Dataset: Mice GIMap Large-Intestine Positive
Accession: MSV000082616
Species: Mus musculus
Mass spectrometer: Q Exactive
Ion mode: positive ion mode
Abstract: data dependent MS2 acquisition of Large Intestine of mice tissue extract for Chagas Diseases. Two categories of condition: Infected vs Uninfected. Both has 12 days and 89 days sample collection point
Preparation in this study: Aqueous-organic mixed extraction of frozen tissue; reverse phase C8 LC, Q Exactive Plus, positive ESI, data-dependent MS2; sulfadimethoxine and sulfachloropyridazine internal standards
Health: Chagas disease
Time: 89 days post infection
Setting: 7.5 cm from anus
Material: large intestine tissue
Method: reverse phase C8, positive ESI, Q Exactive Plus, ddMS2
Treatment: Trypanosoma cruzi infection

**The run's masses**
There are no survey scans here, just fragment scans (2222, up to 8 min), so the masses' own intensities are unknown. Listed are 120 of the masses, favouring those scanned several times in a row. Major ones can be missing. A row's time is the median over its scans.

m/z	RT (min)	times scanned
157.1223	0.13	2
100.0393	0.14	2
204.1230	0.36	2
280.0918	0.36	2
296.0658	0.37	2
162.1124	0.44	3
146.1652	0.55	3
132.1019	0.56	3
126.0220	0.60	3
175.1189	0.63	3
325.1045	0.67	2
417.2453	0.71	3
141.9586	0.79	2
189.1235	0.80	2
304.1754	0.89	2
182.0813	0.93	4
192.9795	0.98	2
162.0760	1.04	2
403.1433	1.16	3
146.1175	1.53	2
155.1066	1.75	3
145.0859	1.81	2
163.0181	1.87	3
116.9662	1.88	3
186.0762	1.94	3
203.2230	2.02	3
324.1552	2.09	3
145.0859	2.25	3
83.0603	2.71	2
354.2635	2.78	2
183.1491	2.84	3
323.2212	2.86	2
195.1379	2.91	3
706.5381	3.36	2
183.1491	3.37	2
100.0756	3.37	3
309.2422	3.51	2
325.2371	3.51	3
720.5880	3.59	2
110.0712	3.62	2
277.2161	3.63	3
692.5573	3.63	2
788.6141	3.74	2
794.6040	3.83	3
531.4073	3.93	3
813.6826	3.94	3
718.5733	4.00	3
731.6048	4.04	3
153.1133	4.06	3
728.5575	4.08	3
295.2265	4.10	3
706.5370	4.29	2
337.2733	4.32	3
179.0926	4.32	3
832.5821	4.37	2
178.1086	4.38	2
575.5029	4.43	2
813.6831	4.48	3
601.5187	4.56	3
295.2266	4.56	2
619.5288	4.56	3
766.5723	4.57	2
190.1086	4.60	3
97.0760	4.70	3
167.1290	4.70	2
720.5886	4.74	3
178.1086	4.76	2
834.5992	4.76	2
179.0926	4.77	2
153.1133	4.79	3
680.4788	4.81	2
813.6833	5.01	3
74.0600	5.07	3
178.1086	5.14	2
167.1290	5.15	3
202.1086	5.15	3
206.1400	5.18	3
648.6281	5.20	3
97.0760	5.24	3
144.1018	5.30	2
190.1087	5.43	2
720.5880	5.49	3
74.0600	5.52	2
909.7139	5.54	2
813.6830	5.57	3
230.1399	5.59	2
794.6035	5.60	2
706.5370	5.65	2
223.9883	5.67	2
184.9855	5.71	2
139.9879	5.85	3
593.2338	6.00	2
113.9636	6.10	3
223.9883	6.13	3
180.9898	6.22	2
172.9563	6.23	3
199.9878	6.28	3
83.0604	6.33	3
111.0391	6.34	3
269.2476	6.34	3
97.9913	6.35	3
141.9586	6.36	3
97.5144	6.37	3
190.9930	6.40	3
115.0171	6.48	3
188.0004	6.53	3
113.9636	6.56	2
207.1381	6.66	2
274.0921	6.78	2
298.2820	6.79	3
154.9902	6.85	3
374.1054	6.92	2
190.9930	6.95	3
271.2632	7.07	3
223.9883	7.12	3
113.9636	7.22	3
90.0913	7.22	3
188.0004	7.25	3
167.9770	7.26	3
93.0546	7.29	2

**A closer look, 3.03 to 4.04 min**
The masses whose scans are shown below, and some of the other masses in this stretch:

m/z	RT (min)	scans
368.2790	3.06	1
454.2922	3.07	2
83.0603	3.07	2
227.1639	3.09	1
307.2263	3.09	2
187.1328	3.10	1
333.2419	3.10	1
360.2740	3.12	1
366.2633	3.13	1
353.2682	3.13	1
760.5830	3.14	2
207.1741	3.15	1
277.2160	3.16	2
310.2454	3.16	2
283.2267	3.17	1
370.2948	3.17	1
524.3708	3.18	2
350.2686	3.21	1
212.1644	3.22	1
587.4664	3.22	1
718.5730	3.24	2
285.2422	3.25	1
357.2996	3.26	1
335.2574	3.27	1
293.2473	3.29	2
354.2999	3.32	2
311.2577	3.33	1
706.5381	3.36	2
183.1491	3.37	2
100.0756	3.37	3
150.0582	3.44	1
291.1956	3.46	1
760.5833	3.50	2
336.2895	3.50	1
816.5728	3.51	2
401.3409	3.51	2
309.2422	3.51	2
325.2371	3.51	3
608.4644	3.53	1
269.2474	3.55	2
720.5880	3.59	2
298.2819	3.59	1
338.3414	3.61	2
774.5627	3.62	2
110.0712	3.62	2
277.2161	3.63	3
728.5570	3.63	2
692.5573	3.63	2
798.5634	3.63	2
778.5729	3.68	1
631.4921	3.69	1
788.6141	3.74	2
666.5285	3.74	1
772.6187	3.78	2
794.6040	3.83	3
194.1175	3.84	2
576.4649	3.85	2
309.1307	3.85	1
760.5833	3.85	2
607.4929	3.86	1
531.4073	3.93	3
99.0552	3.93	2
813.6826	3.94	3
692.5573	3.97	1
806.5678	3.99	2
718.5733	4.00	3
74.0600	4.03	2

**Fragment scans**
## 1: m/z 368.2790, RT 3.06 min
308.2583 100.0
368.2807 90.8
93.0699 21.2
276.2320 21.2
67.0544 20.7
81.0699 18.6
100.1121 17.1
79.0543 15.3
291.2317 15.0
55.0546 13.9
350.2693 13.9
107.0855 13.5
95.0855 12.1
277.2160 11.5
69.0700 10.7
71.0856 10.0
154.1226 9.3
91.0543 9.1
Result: Ion formula C21H38NO4+; adduct and structure open. Estimated probability 0.99.
Peaks:
- 368.2807 = C21H38NO4+ (precursor)
- 350.2693 = C21H36NO3+
- 308.2583 = C19H34NO2+
- 291.2317 = C19H31O2+
- 277.2160 = C18H29O2+
- 276.2320 = C18H30NO+
- 154.1226 = C9H16NO+
- 107.0855 = C8H11+
- 100.1121 = C6H14N+
- 95.0855 = C7H11+
- 93.0699 = C7H9+
- 91.0543 = C7H7+
- 81.0699 = C6H9+
- 79.0543 = C6H7+
- 71.0856 = C5H11+
- 69.0700 = C5H9+
- 67.0544 = C5H7+
- 55.0546 = C4H7+

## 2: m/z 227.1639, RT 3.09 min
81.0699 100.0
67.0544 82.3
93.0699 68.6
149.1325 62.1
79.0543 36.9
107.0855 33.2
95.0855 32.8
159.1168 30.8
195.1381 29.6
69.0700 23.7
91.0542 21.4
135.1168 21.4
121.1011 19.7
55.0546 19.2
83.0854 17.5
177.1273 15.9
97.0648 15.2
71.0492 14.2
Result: Ion C13H23O3+, likely [M+H]+ of C13H22O3; structure open. Estimated probability 0.78.
Peaks:
- 195.1381 = C12H19O2+
- 177.1273 = C12H17O+
- 159.1168 = C12H15+
- 149.1325 = C11H17+
- 135.1168 = C10H15+
- 121.1011 = C9H13+
- 107.0855 = C8H11+
- 97.0648 = C6H9O+
- 95.0855 = C7H11+
- 93.0699 = C7H9+
- 91.0542 = C7H7+
- 83.0854 = C6H11+
- 81.0699 = C6H9+
- 79.0543 = C6H7+
- 71.0492 = C4H7O+
- 69.0700 = C5H9+
- 67.0544 = C5H7+
- 55.0546 = C4H7+

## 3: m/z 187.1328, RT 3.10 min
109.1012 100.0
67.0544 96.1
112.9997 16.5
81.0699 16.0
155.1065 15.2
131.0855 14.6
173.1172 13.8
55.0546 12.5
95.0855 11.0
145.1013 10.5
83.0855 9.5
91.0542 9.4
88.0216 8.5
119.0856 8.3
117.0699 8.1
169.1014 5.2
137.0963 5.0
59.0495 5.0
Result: Ion C10H19O3+, likely [M+H]+ of C10H18O3; structure open. Estimated probability 0.96.
Peaks:
- 173.1172 = C9H17O3+
- 155.1065 = C9H15O2+
- 137.0963 = C9H13O+
- 119.0856 = C9H11+
- 117.0699 = C9H9+
- 109.1012 = C8H13+
- 95.0855 = C7H11+
- 91.0542 = C7H7+
- 83.0855 = C6H11+
- 81.0699 = C6H9+
- 67.0544 = C5H7+
- 59.0495 = C3H7O+
- 55.0546 = C4H7+

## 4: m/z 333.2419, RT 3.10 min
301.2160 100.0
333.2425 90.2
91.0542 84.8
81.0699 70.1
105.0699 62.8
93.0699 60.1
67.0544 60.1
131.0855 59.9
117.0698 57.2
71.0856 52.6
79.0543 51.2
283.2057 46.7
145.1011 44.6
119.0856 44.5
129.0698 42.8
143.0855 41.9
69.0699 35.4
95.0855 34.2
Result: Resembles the [M+H-H2O]+ spectrum of PGB1 (CCCCCC(O)C=CC1=C(CCCCCCC(=O)O)C(=O)CC1, m/z 319.2268); the precursor differs by +CH2. That gives C21H33O3+. Treat the relationship as a lead only.
Peaks:
- 333.2425 = C21H33O3+ (precursor)
- 301.2160 = C20H29O2+
- 283.2057 = C20H27O+
- 145.1011 = C11H13+
- 143.0855 = C11H11+
- 131.0855 = C10H11+
- 129.0698 = C10H9+
- 119.0856 = C9H11+
- 117.0698 = C9H9+
- 105.0699 = C8H9+
- 95.0855 = C7H11+
- 93.0699 = C7H9+
- 91.0542 = C7H7+
- 81.0699 = C6H9+
- 79.0543 = C6H7+
- 71.0856 = C5H11+
- 69.0699 = C5H9+
- 67.0544 = C5H7+

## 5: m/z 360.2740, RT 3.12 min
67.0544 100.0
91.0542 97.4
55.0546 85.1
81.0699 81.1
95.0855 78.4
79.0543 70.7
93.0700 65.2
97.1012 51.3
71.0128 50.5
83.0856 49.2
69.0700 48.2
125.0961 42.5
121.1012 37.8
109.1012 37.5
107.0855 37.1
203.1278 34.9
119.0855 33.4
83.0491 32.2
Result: Ion formula C19H38NO5+; adduct and structure open. Estimated probability 0.93.
Peaks:
- 203.1278 = C10H19O4+
- 125.0961 = C8H13O+
- 121.1012 = C9H13+
- 119.0855 = C9H11+
- 109.1012 = C8H13+
- 107.0855 = C8H11+
- 97.1012 = C7H13+
- 95.0855 = C7H11+
- 93.0700 = C7H9+
- 91.0542 = C7H7+
- 83.0856 = C6H11+
- 83.0491 = C5H7O+
- 81.0699 = C6H9+
- 79.0543 = C6H7+
- 71.0128 = C3H3O2+
- 69.0700 = C5H9+
- 67.0544 = C5H7+
- 55.0546 = C4H7+

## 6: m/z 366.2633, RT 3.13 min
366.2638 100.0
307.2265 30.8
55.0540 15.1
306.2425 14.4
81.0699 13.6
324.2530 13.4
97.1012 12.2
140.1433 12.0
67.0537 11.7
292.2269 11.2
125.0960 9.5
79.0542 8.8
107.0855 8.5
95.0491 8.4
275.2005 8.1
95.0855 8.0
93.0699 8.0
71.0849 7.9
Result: Ion formula C21H36NO4+; adduct and structure open. Estimated probability 0.99.
Peaks:
- 366.2638 = C21H36NO4+ (precursor)
- 324.2530 = C19H34NO3+
- 307.2265 = C19H31O3+
- 306.2425 = C19H32NO2+
- 292.2269 = C18H30NO2+
- 275.2005 = C18H27O2+
- 140.1433 = C9H18N+
- 125.0960 = C8H13O+
- 107.0855 = C8H11+
- 97.1012 = C7H13+
- 95.0855 = C7H11+
- 95.0491 = C6H7O+
- 93.0699 = C7H9+
- 81.0699 = C6H9+
- 79.0542 = C6H7+
- 71.0849 = C5H11+
- 67.0537 = C5H7+
- 55.0540 = C4H7+

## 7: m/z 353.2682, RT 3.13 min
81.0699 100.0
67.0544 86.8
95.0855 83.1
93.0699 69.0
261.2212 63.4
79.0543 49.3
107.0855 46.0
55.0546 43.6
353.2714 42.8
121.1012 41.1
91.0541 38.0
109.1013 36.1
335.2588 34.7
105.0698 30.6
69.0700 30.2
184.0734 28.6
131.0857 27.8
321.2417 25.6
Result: A weak lead: MG 18:3, C21H36O4, [M+H]+. Estimated probability 0.55.
Peaks:
- 353.2714 = C21H37O4+ (precursor)
- 335.2588 = C21H35O3+
- 321.2417 = C20H33O3+
- 261.2212 = C18H29O+
- 131.0857 = C10H11+
- 121.1012 = C9H13+
- 109.1013 = C8H13+
- 107.0855 = C8H11+
- 105.0698 = C8H9+
- 95.0855 = C7H11+
- 93.0699 = C7H9+
- 91.0541 = C7H7+
- 81.0699 = C6H9+
- 79.0543 = C6H7+
- 69.0700 = C5H9+
- 67.0544 = C5H7+
- 55.0546 = C4H7+

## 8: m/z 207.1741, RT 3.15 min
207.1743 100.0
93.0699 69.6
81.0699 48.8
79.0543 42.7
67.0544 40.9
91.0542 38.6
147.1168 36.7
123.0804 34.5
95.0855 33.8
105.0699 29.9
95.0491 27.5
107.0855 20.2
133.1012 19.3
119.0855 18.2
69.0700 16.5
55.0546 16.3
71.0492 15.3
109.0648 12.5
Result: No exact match. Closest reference: FA 18:4 ([M+H]+ 277.2162), shifted by -70.0419 (-C4H6O). That gives C14H22O ([M+H]+). The link is tentative.
Peaks:
- 207.1743 = C14H23O+ (precursor)
- 147.1168 = C11H15+
- 133.1012 = C10H13+
- 123.0804 = C8H11O+
- 119.0855 = C9H11+
- 109.0648 = C7H9O+
- 107.0855 = C8H11+
- 105.0699 = C8H9+
- 95.0855 = C7H11+
- 95.0491 = C6H7O+
- 93.0699 = C7H9+
- 91.0542 = C7H7+
- 81.0699 = C6H9+
- 79.0543 = C6H7+
- 71.0492 = C4H7O+
- 69.0700 = C5H9+
- 67.0544 = C5H7+
- 55.0546 = C4H7+

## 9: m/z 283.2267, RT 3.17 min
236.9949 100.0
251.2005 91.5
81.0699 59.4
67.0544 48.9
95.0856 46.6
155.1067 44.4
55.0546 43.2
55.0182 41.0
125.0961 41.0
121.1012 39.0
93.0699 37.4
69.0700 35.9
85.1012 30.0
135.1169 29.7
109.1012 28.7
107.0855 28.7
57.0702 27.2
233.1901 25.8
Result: Ion formula C17H31O3+; adduct and structure open. Estimated probability 0.98.
Peaks:
- 251.2005 = C16H27O2+
- 233.1901 = C16H25O+
- 155.1067 = C9H15O2+
- 135.1169 = C10H15+
- 125.0961 = C8H13O+
- 121.1012 = C9H13+
- 109.1012 = C8H13+
- 107.0855 = C8H11+
- 95.0856 = C7H11+
- 93.0699 = C7H9+
- 85.1012 = C6H13+
- 81.0699 = C6H9+
- 69.0700 = C5H9+
- 67.0544 = C5H7+
- 57.0702 = C4H9+
- 55.0546 = C4H7+
- 55.0182 = C3H3O+

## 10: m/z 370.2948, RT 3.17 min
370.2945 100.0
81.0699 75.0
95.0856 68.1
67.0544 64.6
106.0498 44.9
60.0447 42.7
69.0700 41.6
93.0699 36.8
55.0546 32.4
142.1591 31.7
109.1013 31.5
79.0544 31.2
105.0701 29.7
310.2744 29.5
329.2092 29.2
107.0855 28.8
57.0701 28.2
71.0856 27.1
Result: Comes out with scan 7, and the two masses fit one molecule, C21H36O4, as [M+H]+ there and [M+NH4]+ here. That would make the ion C21H40NO4+.
Peaks:
- 370.2945 = C21H40NO4+ (precursor)
- 310.2744 = C19H36NO2+
- 109.1013 = C8H13+
- 107.0855 = C8H11+
- 105.0701 = C8H9+
- 95.0856 = C7H11+
- 93.0699 = C7H9+
- 81.0699 = C6H9+
- 79.0544 = C6H7+
- 71.0856 = C5H11+
- 69.0700 = C5H9+
- 67.0544 = C5H7+
- 57.0701 = C4H9+
- 55.0546 = C4H7+

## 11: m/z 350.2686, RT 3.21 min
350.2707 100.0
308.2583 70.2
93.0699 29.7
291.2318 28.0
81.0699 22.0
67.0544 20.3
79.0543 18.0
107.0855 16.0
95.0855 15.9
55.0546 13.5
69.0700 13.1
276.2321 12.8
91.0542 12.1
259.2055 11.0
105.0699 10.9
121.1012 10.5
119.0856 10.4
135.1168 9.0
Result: Ion formula C21H36NO3+; adduct and structure open. Estimated probability 1.00.
Peaks:
- 350.2707 = C21H36NO3+ (precursor)
- 308.2583 = C19H34NO2+
- 291.2318 = C19H31O2+
- 276.2321 = C18H30NO+
- 259.2055 = C18H27O+
- 135.1168 = C10H15+
- 121.1012 = C9H13+
- 119.0856 = C9H11+
- 107.0855 = C8H11+
- 105.0699 = C8H9+
- 95.0855 = C7H11+
- 93.0699 = C7H9+
- 91.0542 = C7H7+
- 81.0699 = C6H9+
- 79.0543 = C6H7+
- 69.0700 = C5H9+
- 67.0544 = C5H7+
- 55.0546 = C4H7+

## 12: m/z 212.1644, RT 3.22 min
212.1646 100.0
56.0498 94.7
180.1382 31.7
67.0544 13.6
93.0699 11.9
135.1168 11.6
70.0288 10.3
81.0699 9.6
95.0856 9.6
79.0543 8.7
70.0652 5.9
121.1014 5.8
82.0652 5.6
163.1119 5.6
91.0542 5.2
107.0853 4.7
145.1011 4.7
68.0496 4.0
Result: Ion formula C12H22NO2+; adduct and structure open. Estimated probability 0.99.
Peaks:
- 212.1646 = C12H22NO2+ (precursor)
- 180.1382 = C11H18NO+
- 163.1119 = C11H15O+
- 145.1011 = C11H13+
- 135.1168 = C10H15+
- 121.1014 = C9H13+
- 107.0853 = C8H11+
- 95.0856 = C7H11+
- 93.0699 = C7H9+
- 91.0542 = C7H7+
- 82.0652 = C5H8N+
- 81.0699 = C6H9+
- 79.0543 = C6H7+
- 70.0652 = C4H8N+
- 70.0288 = C3H4NO+
- 68.0496 = C4H6N+
- 67.0544 = C5H7+
- 56.0498 = C3H6N+

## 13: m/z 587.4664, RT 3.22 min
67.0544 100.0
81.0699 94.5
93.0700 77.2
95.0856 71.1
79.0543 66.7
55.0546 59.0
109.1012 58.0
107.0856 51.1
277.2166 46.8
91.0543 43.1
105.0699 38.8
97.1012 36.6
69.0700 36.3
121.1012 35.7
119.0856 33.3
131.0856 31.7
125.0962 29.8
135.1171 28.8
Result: Best ion formula, uncertain: C37H63O5+.
Peaks:
- 277.2166 = C18H29O2+
- 135.1171 = C10H15+
- 131.0856 = C10H11+
- 125.0962 = C8H13O+
- 121.1012 = C9H13+
- 119.0856 = C9H11+
- 109.1012 = C8H13+
- 107.0856 = C8H11+
- 105.0699 = C8H9+
- 97.1012 = C7H13+
- 95.0856 = C7H11+
- 93.0700 = C7H9+
- 91.0543 = C7H7+
- 81.0699 = C6H9+
- 79.0543 = C6H7+
- 69.0700 = C5H9+
- 67.0544 = C5H7+
- 55.0546 = C4H7+

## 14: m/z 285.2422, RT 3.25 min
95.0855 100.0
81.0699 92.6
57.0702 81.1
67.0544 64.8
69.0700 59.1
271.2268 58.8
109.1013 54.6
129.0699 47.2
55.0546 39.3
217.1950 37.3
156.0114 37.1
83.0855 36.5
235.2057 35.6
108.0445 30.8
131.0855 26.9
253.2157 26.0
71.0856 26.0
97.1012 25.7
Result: Ion C17H33O3+, likely [M+H]+ of C17H32O3; structure open. Estimated probability 0.93.
Peaks:
- 271.2268 = C16H31O3+
- 253.2157 = C16H29O2+
- 235.2057 = C16H27O+
- 217.1950 = C16H25+
- 131.0855 = C10H11+
- 109.1013 = C8H13+
- 97.1012 = C7H13+
- 95.0855 = C7H11+
- 83.0855 = C6H11+
- 81.0699 = C6H9+
- 71.0856 = C5H11+
- 69.0700 = C5H9+
- 67.0544 = C5H7+
- 57.0702 = C4H9+
- 55.0546 = C4H7+
Candidates for C17H32O3 [M+H]+, with the chance of each:
- 31% methyl 9-oxo-hexadecanoate, CCCCCCCC(=O)CCCCCCCC(=O)OC
- 8% methyl 12-oxohexadecanoate, CCCCC(=O)CCCCCCCCCCC(=O)OC
- 61% none of these

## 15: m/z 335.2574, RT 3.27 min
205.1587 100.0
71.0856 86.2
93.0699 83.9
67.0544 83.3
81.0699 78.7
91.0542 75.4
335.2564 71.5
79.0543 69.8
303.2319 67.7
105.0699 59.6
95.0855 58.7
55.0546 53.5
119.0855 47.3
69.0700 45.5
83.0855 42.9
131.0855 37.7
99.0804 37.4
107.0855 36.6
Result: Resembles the [M+H]+ spectrum of FA 18:4 (m/z 277.2162); the precursor differs by +C3H6O. Formula C21H34O3, [M+H]+. The link is tentative.
Peaks:
- 335.2564 = C21H35O3+ (precursor)
- 205.1587 = C14H21O+
- 131.0855 = C10H11+
- 119.0855 = C9H11+
- 107.0855 = C8H11+
- 105.0699 = C8H9+
- 95.0855 = C7H11+
- 93.0699 = C7H9+
- 91.0542 = C7H7+
- 83.0855 = C6H11+
- 81.0699 = C6H9+
- 79.0543 = C6H7+
- 71.0856 = C5H11+
- 69.0700 = C5H9+
- 67.0544 = C5H7+
- 55.0546 = C4H7+

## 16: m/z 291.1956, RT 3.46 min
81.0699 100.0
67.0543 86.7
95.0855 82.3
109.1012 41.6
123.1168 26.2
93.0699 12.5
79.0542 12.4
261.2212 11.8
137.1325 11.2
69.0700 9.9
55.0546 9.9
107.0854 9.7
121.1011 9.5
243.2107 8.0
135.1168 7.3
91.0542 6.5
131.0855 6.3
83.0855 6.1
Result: Ion formula C18H27O3+; adduct and structure open. Estimated probability 0.99.
Peaks:
- 137.1325 = C10H17+
- 135.1168 = C10H15+
- 131.0855 = C10H11+
- 123.1168 = C9H15+
- 121.1011 = C9H13+
- 109.1012 = C8H13+
- 107.0854 = C8H11+
- 95.0855 = C7H11+
- 93.0699 = C7H9+
- 91.0542 = C7H7+
- 83.0855 = C6H11+
- 81.0699 = C6H9+
- 79.0542 = C6H7+
- 69.0700 = C5H9+
- 67.0543 = C5H7+
- 55.0546 = C4H7+

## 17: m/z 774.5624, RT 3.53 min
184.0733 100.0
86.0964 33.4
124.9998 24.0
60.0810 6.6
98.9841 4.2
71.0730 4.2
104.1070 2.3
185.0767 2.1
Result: Ion formula C42H81NO9P+; adduct and structure open. Estimated probability 0.95.
Peaks:
- 184.0733 = C5H15NO4P+
- 124.9998 = C2H6O4P+
- 98.9841 = H4O4P+
- 86.0964 = C5H12N+
- 60.0810 = C3H10N+

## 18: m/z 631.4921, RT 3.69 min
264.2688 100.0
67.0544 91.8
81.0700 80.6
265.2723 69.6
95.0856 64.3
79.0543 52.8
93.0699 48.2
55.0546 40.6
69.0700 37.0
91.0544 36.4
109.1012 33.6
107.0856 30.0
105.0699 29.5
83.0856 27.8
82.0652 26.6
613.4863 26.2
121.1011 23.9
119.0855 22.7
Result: Best ion formula, uncertain: C39H67O6+. This ion alone may not settle the call. Estimated probability 0.69.
Peaks:
- 121.1011 = C9H13+
- 119.0855 = C9H11+
- 109.1012 = C8H13+
- 107.0856 = C8H11+
- 105.0699 = C8H9+
- 95.0856 = C7H11+
- 93.0699 = C7H9+
- 91.0544 = C7H7+
- 83.0856 = C6H11+
- 81.0700 = C6H9+
- 79.0543 = C6H7+
- 69.0700 = C5H9+
- 67.0544 = C5H7+
- 55.0546 = C4H7+

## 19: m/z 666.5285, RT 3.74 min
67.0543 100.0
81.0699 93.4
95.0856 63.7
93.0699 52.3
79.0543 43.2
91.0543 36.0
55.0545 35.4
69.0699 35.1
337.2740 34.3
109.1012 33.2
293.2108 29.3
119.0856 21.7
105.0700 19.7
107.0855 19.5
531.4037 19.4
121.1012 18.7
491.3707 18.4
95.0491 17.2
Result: Best ion formula, uncertain: C39H72NO7+.
Peaks:
- 337.2740 = C21H37O3+
- 293.2108 = C18H29O3+
- 121.1012 = C9H13+
- 119.0856 = C9H11+
- 109.1012 = C8H13+
- 107.0855 = C8H11+
- 105.0700 = C8H9+
- 95.0856 = C7H11+
- 95.0491 = C6H7O+
- 93.0699 = C7H9+
- 91.0543 = C7H7+
- 81.0699 = C6H9+
- 79.0543 = C6H7+
- 69.0699 = C5H9+
- 67.0543 = C5H7+
- 55.0545 = C4H7+

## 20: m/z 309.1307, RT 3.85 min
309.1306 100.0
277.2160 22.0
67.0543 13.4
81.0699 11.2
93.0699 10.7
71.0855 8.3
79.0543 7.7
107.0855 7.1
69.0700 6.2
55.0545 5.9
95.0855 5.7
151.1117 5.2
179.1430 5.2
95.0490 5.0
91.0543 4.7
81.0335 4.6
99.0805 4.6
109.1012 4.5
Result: Best ion formula, uncertain: C14H22NaO6+. This ion alone may not settle the call. Estimated probability 0.83.
Peaks:
- 309.1306 = C14H22NaO6+ (precursor)
- 179.1430 = C12H19O+
- 151.1117 = C10H15O+
- 109.1012 = C8H13+
- 107.0855 = C8H11+
- 99.0805 = C6H11O+
- 95.0855 = C7H11+
- 95.0490 = C6H7O+
- 93.0699 = C7H9+
- 91.0543 = C7H7+
- 81.0699 = C6H9+
- 81.0335 = C5H5O+
- 79.0543 = C6H7+
- 71.0855 = C5H11+
- 69.0700 = C5H9+
- 67.0543 = C5H7+
- 55.0545 = C4H7+

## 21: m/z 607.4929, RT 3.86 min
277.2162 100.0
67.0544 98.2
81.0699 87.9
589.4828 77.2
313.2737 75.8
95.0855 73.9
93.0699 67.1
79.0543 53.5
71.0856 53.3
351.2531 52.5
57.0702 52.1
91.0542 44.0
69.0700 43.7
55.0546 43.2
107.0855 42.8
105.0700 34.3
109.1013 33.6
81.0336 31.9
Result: Best ion formula, uncertain: C37H67O6+.
Peaks:
- 589.4828 = C37H65O5+
- 351.2531 = C21H35O4+
- 313.2737 = C19H37O3+
- 277.2162 = C18H29O2+
- 109.1013 = C8H13+
- 107.0855 = C8H11+
- 105.0700 = C8H9+
- 95.0855 = C7H11+
- 93.0699 = C7H9+
- 91.0542 = C7H7+
- 81.0699 = C6H9+
- 81.0336 = C5H5O+
- 79.0543 = C6H7+
- 71.0856 = C5H11+
- 69.0700 = C5H9+
- 67.0544 = C5H7+
- 57.0702 = C4H9+
- 55.0546 = C4H7+

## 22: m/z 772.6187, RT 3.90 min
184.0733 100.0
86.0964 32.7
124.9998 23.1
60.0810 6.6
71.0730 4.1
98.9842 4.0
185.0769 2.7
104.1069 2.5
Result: Level 3: PC O-36:2 | C44H86NO7P | [M+H]+. Sum composition; the individual chains are not resolved.
Peaks:
- 184.0733 = C5H15NO4P+
- 124.9998 = C2H6O4P+
- 86.0964 = C5H12N+
- 60.0810 = C3H10N+

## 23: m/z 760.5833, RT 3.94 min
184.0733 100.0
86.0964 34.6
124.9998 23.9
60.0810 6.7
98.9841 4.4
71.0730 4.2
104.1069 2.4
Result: phosphatidylcholine; PC 34:1; C42H82NO8P; [M+H]+.
Peaks:
- 184.0733 = C5H15NO4P+
- 124.9998 = C2H6O4P+
- 98.9841 = H4O4P+
- 86.0964 = C5H12N+
- 60.0810 = C3H10N+

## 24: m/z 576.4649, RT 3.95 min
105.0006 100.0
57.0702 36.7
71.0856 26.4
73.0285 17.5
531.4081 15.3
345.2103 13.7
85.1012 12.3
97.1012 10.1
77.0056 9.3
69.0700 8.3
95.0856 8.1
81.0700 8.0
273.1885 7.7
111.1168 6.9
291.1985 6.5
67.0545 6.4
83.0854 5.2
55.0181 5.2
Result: Ion C32H66NO5S+, likely [M+NH4]+ of C32H62O5S; structure open. Estimated probability 0.90.
Peaks:
- 531.4081 = C30H59O5S+
- 291.1985 = C15H31O3S+
- 273.1885 = C15H29O2S+
- 111.1168 = C8H15+
- 105.0006 = C3H5O2S+
- 97.1012 = C7H13+
- 95.0856 = C7H11+
- 85.1012 = C6H13+
- 83.0854 = C6H11+
- 81.0700 = C6H9+
- 77.0056 = C2H5OS+
- 73.0285 = C3H5O2+
- 71.0856 = C5H11+
- 69.0700 = C5H9+
- 67.0545 = C5H7+
- 57.0702 = C4H9+
- 55.0181 = C3H3O+
Candidates for C32H62O5S [M+NH4]+, with the chance of each:
- 20% CCCCCCCCCCCCCCOC(=O)CCS(=O)CCC(=O)OCCCCCCCCCCCC (in silico)
- 80% none of these

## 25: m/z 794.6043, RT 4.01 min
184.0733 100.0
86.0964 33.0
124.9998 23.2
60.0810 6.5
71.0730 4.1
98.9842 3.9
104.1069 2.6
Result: ether phosphatidylcholine; PC O-38:5; C46H84NO7P; [M+H]+.
Peaks:
- 184.0733 = C5H15NO4P+
- 124.9998 = C2H6O4P+
- 86.0964 = C5H12N+
- 60.0810 = C3H10N+

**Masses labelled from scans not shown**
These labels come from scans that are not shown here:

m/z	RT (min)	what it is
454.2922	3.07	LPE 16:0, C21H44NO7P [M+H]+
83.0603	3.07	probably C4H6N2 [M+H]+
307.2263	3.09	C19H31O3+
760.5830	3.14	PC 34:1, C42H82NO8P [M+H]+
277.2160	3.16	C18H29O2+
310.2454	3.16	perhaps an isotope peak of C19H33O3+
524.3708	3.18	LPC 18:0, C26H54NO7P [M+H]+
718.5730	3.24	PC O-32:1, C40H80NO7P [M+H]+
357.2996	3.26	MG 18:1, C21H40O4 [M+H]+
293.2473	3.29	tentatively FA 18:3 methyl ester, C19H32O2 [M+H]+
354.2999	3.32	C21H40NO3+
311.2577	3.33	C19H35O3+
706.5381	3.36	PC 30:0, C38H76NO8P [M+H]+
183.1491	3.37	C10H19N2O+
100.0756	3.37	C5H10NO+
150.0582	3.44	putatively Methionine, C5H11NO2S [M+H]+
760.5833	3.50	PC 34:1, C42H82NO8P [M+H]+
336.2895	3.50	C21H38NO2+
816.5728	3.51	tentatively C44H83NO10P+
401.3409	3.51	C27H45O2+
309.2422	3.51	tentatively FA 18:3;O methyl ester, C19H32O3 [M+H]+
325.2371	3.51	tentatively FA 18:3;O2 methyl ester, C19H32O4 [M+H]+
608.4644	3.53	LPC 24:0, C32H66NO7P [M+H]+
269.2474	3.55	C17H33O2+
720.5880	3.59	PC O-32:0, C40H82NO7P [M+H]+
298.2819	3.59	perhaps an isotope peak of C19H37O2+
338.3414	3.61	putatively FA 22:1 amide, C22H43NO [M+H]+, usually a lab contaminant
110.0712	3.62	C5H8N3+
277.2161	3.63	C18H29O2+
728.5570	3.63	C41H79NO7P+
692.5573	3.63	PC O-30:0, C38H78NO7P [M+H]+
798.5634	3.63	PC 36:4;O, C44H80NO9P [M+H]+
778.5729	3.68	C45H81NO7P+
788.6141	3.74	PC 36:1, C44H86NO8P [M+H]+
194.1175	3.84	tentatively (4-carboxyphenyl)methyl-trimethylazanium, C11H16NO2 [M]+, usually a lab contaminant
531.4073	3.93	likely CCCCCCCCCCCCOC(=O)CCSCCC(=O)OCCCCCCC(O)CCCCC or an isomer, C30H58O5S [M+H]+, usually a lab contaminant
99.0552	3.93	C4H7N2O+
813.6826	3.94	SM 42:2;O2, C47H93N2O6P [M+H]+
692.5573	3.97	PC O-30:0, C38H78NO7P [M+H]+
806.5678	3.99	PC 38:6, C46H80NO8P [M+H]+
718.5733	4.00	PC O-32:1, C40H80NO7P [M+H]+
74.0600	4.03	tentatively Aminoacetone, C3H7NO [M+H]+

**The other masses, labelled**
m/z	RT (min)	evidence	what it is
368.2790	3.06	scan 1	C21H38NO4+
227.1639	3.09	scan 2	probably C13H22O3 [M+H]+
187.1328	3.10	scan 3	probably C10H18O3 [M+H]+
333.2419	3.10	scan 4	C21H33O3+
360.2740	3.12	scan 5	C19H38NO5+
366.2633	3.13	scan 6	C21H36NO4+
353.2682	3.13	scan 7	tentatively MG 18:3, C21H36O4 [M+H]+
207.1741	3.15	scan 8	probably C14H22O [M+H]+
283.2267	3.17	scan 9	C17H31O3+
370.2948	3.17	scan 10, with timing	probably [M+NH4]+ of the molecule that gives 353.2682 (tentatively MG 18:3)
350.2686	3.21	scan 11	C21H36NO3+
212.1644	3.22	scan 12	C12H22NO2+
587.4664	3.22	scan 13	tentatively C37H63O5+
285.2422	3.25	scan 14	probably C17H32O3 [M+H]+
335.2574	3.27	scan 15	probably C21H34O3 [M+H]+
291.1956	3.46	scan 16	C18H27O3+
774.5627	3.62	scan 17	C42H81NO9P+
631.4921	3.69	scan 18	tentatively C39H67O6+
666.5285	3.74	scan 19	tentatively C39H72NO7+
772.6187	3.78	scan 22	PC O-36:2, C44H86NO7P [M+H]+
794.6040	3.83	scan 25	PC O-38:5, C46H84NO7P [M+H]+
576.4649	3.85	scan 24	probably C32H62O5S [M+NH4]+
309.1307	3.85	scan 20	tentatively C14H22NaO6+
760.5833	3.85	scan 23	PC 34:1, C42H82NO8P [M+H]+
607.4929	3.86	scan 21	tentatively C37H67O6+

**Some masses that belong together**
- At 3.13 min, 2 masses probably come from one molecule, tentatively MG 18:3 (C21H36O4): 353.2682 [M+H]+ and 370.2948 [M+NH4]+.